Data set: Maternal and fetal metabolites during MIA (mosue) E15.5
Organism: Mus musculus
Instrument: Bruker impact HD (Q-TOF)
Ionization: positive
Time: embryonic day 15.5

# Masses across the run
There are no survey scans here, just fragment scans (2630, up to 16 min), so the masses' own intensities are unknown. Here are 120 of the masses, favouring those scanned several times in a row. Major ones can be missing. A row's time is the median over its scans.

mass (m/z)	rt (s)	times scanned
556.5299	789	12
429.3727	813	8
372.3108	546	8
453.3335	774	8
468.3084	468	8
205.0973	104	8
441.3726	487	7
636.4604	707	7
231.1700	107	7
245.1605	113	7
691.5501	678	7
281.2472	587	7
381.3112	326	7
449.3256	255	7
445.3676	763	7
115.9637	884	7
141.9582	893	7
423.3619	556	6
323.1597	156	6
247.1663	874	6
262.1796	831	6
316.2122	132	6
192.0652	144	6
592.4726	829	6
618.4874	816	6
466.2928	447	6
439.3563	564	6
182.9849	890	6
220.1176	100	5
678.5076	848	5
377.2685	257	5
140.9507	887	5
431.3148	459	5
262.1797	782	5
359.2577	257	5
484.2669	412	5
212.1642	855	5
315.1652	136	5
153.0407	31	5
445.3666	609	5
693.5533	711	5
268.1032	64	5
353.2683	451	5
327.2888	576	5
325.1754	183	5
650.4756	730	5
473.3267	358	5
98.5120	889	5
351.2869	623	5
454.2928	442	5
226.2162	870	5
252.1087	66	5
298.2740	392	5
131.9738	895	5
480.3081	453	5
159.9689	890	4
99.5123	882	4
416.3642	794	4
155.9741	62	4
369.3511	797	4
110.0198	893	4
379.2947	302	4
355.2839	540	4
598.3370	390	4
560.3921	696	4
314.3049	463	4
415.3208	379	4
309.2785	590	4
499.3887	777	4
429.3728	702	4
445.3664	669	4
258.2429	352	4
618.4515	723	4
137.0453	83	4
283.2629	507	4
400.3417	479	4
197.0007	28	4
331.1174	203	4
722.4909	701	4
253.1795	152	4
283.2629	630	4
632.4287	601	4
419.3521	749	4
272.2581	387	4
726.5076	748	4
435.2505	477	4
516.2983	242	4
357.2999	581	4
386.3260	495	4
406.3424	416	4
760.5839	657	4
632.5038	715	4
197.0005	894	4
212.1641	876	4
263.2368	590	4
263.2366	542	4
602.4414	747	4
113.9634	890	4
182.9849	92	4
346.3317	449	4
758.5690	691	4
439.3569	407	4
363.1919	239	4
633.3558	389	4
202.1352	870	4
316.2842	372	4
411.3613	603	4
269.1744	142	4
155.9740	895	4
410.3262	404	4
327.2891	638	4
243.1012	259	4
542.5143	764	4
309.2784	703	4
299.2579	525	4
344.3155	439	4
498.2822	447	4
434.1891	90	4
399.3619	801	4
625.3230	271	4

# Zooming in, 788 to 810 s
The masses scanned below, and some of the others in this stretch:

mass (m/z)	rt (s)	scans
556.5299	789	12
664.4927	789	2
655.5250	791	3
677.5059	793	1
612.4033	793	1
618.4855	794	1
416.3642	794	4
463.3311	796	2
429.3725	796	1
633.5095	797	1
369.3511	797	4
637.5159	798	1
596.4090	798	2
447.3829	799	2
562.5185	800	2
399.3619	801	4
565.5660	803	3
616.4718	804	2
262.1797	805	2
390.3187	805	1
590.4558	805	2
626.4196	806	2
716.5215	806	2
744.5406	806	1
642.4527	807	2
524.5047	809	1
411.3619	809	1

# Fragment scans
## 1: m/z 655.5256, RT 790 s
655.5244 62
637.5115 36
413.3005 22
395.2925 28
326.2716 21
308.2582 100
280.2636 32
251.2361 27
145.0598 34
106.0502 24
Likely formula C37H70N2O7 ([M+H]+, ion C37H71N2O7+).

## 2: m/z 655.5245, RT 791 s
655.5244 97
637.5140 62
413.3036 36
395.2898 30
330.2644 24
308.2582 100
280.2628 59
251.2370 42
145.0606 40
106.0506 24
Losses from the precursor: H2O to 637.5140. Assigned product ions: 637.5140 C37H69N2O6+, 308.2582 C19H34NO2+, 280.2628 C18H34NO+. Likely formula C37H70N2O7 ([M+H]+, ion C37H71N2O7+).

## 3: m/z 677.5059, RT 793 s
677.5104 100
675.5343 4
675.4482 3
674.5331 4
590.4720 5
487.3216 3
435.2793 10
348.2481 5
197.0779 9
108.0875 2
Appears at about the same time as scan 1, and together they fit one molecule, C37H70N2O7, as [M+H]+ there and [M+Na]+ here. That would make the ion C37H70N2NaO7+.

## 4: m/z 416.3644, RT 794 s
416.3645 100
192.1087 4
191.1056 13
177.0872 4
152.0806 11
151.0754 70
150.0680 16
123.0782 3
Small ions: 151.0754 C9H11O2+. Candidate ion formulas, none certain: C24H51NO2P+ 0.12.

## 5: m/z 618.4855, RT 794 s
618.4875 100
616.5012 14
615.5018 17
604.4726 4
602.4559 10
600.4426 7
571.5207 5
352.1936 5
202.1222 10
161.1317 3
Small ions: 161.1317 C12H17+.

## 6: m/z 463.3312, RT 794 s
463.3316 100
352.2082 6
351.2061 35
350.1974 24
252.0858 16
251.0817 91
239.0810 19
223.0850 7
[M+H]+ of C30H42N2O2; a weak lead is 1,4-bis(octylamino)anthracene-9,10-dione, CCCCCCCCNc1ccc(NCCCCCCCC)c2c1C(=O)c1ccccc1C2=O or something close to it.
Candidates for C30H42N2O2 [M+H]+, with the chance of each:
- 1,4-bis(octylamino)anthracene-9,10-dione, CCCCCCCCNc1ccc(NCCCCCCCC)c2c1C(=O)c1ccccc1C2=O: 26%
- 1,4-bis(2-ethylhexylamino)anthracene-9,10-dione, CCCCC(CC)CNc1ccc(NCC(CC)CCCC)c2c1C(=O)c1ccccc1C2=O: 26%
- none of these: 48%

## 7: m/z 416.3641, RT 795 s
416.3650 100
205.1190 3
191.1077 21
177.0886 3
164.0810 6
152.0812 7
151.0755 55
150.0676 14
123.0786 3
Small ions: 164.0810 C8H10N3O+, 151.0755 C9H11O2+.

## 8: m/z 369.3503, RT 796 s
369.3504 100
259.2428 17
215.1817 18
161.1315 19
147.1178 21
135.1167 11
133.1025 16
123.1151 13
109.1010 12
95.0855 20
Composition C27H45+; not identified further. This scan alone may not settle the call.

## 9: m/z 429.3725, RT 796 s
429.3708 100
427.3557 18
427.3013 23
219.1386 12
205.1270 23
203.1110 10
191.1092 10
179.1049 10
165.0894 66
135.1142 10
Composition C29H49O2+; not identified further.

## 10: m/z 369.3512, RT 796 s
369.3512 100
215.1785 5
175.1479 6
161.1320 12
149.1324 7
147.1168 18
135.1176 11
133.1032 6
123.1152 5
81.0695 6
[M+H-H2O]+ of C27H46O; a weak lead is Cholesterol, CC(C)CCCC(C)C1CCC2C3CC=C4CC(O)CCC4(C)C3CCC12C or something close to it. Class: Steroids and steroid derivatives.
Candidates for C27H46O [M+H-H2O]+, with the chance of each:
- Cholesterol, CC(C)CCCC(C)C1CCC2C3CC=C4CC(O)CCC4(C)C3CCC12C: 30%
- none of these: 70%

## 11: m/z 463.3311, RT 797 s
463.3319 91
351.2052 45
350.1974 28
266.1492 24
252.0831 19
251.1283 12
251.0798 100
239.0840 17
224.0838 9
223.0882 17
Likely formula C30H42N2O2 ([M+H]+, ion C30H43N2O2+).

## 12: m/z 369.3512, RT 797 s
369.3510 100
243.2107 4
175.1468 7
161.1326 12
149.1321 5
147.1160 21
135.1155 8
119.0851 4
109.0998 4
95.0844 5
Assigned ions: 243.2107 C18H27+, 175.1468 C13H19+, 161.1326 C12H17+, 149.1321 C11H17+, 147.1160 C11H15+, 95.0844 C7H11+. [M+H-H2O]+ of C27H46O; a weak lead is Cholesterol, CC(C)CCCC(C)C1CCC2C3CC=C4CC(O)CCC4(C)C3CCC12C or something close to it.
Candidates for C27H46O [M+H-H2O]+, with the chance of each:
- Cholesterol, CC(C)CCCC(C)C1CCC2C3CC=C4CC(O)CCC4(C)C3CCC12C: 30%
- none of these: 70%

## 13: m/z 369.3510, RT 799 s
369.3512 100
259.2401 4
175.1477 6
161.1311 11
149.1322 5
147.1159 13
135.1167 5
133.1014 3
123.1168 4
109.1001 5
[M+H-H2O]+ of C27H46O; a weak lead is Cholesterol, CC(C)CCCC(C)C1CCC2C3CC=C4CC(O)CCC4(C)C3CCC12C or something close to it.
Candidates for C27H46O [M+H-H2O]+, with the chance of each:
- Cholesterol, CC(C)CCCC(C)C1CCC2C3CC=C4CC(O)CCC4(C)C3CCC12C: 30%
- none of these: 70%

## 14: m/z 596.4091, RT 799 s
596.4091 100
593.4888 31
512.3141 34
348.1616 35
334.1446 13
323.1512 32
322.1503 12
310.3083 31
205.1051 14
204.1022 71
Unknown.

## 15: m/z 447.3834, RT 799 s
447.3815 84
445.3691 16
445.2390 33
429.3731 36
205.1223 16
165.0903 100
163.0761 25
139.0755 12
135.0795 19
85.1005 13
Losses from the precursor: H2O to 429.3731. Best ion formula, uncertain: C29H51O3+. This ion alone may not settle the call.

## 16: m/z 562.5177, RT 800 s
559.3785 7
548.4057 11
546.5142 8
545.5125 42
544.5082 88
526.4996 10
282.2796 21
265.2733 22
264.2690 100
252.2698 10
Fragment formulas: 544.5082 C36H66NO2+, 282.2796 C18H36NO+, 264.2690 C18H34N+. Cer 18:1;O2/18:2, C36H67NO3, [M+H]+; ceramide by its class-specific fragments.

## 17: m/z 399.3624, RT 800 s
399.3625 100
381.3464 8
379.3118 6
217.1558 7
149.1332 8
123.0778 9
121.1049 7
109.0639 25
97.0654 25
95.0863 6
Assigned product ions: 109.0639 C7H9O+, 97.0654 C6H9O+, 95.0863 C7H11+. Likely formula C28H46O ([M+H]+, ion C28H47O+).

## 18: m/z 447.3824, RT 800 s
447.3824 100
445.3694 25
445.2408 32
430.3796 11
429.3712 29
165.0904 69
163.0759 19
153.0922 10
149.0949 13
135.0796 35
Losses from the precursor: H2O to 429.3712. Best ion formula, uncertain: C29H51O3+. This ion alone may not settle the call.

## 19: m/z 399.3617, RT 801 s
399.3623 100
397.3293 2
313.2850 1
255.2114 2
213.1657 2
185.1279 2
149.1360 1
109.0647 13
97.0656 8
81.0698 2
Likely formula C28H46O ([M+H]+, ion C28H47O+).
Candidates for C28H46O [M+H]+, with the chance of each:
- CCC(C)CCCC(C)C1CCC2C3CCC4=CC(=O)CCC4(C)C3CCC12C: 20%
- campest-4-en-3-one, CC(C)C(C)CCC(C)C1CCC2C3CCC4=CC(=O)CCC4(C)C3CCC12C: 8%
- CC(C)CCCC(C)C1CCC2C3C(C)CC4=CC(=O)CCC4(C)C3CCC12C: 3%
- CCC(CCCC(C)C)C1CCC2C3CCC4=CC(=O)CCC4(C)C3CCC12C: 3%
- none of these: 66%

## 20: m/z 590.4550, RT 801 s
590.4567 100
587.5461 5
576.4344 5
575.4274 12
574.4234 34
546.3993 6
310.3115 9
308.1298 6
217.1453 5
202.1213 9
No confident match or formula.

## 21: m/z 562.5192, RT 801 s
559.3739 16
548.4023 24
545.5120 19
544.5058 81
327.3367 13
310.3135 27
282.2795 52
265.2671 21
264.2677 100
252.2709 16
Assigned product ions: 282.2795 C18H36NO+, 264.2677 C18H34N+. [M+H]+ of Cer 18:1;O2/18:2, C36H67NO3 (rule-based lipid annotation).

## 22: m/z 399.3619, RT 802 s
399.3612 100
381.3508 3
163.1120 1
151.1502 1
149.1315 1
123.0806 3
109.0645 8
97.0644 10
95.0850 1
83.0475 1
Losses from the precursor: H2O to 381.3508. Assigned product ions: 381.3508 C28H45+, 109.0645 C7H9O+, 97.0644 C6H9O+. [M+H]+ of C28H46O; best candidate, uncertain: campest-4-en-3-one, CC(C)C(C)CCC(C)C1CCC2C3CCC4=CC(=O)CCC4(C)C3CCC12C.
Candidates for C28H46O [M+H]+, with the chance of each:
- campest-4-en-3-one, CC(C)C(C)CCC(C)C1CCC2C3CCC4=CC(=O)CCC4(C)C3CCC12C: 66%
- CCC(C)CCCC(C)C1CCC2C3CCC4=CC(=O)CCC4(C)C3CCC12C: 3%
- none of these: 31%

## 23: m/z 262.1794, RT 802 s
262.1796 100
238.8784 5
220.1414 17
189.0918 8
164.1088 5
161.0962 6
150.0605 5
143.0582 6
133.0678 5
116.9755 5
Best ion formula, uncertain: C16H24NO2+. This scan alone may not settle the call.

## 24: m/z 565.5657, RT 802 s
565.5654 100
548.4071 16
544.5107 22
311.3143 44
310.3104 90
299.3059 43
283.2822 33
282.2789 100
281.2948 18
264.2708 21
[M+H]+ of C36H72N2O2; a weak lead is N-[2-(hexadecanoylamino)ethyl]octadecanamide, CCCCCCCCCCCCCCCCCC(=O)NCCNC(=O)CCCCCCCCCCCCCCC or something close to it. This scan alone may not settle the call.

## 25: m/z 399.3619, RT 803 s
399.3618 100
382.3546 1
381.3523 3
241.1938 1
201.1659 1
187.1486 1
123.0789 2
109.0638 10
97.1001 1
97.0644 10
Likely formula C28H46O ([M+H]+, ion C28H47O+). This scan alone may not settle the call.
Candidates for C28H46O [M+H]+, with the chance of each:
- CCC(C)CCCC(C)C1CCC2C3CCC4=CC(=O)CCC4(C)C3CCC12C: 18%
- campest-4-en-3-one, CC(C)C(C)CCC(C)C1CCC2C3CCC4=CC(=O)CCC4(C)C3CCC12C: 8%
- CC(C)CCCC(C)C1CCC2C3C(C)CC4=CC(=O)CCC4(C)C3CCC12C: 3%
- CCC(CCCC(C)C)C1CCC2C3CCC4=CC(=O)CCC4(C)C3CCC12C: 3%
- none of these: 68%

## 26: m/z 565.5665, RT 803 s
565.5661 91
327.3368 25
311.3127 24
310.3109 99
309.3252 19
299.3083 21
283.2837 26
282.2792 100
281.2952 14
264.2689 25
Assigned ions: 327.3368 C20H43N2O+, 310.3109 C20H40NO+, 282.2792 C18H36NO+, 264.2689 C18H34N+. [M+H]+ of C36H72N2O2; a weak lead is N-[2-(hexadecanoylamino)ethyl]octadecanamide, CCCCCCCCCCCCCCCCCC(=O)NCCNC(=O)CCCCCCCCCCCCCCC or something close to it.
Candidates for C36H72N2O2 [M+H]+, with the chance of each:
- N-[2-(hexadecanoylamino)ethyl]octadecanamide, CCCCCCCCCCCCCCCCCC(=O)NCCNC(=O)CCCCCCCCCCCCCCC: 41%
- none of these: 59%

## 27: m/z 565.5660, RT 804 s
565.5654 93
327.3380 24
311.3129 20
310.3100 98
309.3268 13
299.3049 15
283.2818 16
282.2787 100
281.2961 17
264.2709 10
[M+H]+ of C36H72N2O2; a weak lead is N-[2-(hexadecanoylamino)ethyl]octadecanamide, CCCCCCCCCCCCCCCCCC(=O)NCCNC(=O)CCCCCCCCCCCCCCC or something close to it.
Candidates for C36H72N2O2 [M+H]+, with the chance of each:
- N-[2-(hexadecanoylamino)ethyl]octadecanamide, CCCCCCCCCCCCCCCCCC(=O)NCCNC(=O)CCCCCCCCCCCCCCC: 42%
- none of these: 58%

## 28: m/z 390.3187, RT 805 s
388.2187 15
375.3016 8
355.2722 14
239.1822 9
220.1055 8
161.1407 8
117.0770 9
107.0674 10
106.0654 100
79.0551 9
Small ions: 106.0654 C7H8N+.

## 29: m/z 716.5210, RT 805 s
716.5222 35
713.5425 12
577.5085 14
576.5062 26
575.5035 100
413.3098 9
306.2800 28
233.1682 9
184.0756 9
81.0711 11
Fragments: 575.5035 C37H67O4+, 184.0756 C12H10NO+. Composition C39H75NO8P+; not identified further.

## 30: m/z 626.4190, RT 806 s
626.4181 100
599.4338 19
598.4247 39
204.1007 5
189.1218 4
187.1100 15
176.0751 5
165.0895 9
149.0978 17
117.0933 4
Losses from the precursor: CO to 598.4247.

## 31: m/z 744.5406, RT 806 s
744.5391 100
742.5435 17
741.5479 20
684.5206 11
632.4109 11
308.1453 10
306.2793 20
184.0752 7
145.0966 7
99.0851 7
Losses from the precursor: C2H4O2 to 684.5206. Small ions: 145.0966 C6H13N2O2+.

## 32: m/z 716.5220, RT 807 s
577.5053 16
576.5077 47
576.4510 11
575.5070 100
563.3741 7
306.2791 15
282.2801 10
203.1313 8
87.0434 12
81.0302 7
Composition C39H75NO8P+; not identified further.

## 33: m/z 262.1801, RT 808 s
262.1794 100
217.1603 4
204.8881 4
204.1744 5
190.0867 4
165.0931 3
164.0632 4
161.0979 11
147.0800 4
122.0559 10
Peaks explained: 204.1744 C14H22N+, 147.0800 C10H11O+. Best ion formula, uncertain: C16H24NO2+.

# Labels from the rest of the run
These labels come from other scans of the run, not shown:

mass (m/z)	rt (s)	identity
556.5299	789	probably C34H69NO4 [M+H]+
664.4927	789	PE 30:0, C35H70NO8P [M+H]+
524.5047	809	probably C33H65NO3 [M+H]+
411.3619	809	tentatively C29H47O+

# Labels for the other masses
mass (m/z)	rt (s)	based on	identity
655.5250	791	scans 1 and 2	probably C37H70N2O7 [M+H]+
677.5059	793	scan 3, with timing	probably [M+Na]+ of the molecule that gives 655.5250 (C37H70N2O7)
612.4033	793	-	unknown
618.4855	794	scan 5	unknown
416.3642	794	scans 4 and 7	unknown
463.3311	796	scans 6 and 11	tentatively 1,4-bis(octylamino)anthracene-9,10-dione or an isomer, C30H42N2O2 [M+H]+, usually a lab contaminant
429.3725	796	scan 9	probably C29H49O2+
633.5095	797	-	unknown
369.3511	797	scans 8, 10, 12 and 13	tentatively Cholesterol or an isomer, C27H46O [M+H-H2O]+
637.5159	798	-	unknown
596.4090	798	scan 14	unknown
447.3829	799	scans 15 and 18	tentatively C29H51O3+
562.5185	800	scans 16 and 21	Cer 18:1;O2/18:2, C36H67NO3 [M+H]+
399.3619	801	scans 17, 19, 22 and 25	tentatively campest-4-en-3-one, C28H46O [M+H]+
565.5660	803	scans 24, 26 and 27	tentatively N-[2-(hexadecanoylamino)ethyl]octadecanamide or an isomer, C36H72N2O2 [M+H]+, usually a lab contaminant
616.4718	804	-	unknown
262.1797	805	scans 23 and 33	tentatively C16H24NO2+
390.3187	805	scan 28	unknown
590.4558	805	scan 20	unknown
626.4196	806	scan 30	unknown
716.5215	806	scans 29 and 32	C39H75NO8P+
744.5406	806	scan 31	unknown
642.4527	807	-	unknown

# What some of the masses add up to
- At 791 s, 2 masses probably come from one molecule, C37H70N2O7: 655.5250 [M+H]+ and 677.5059 [M+Na]+.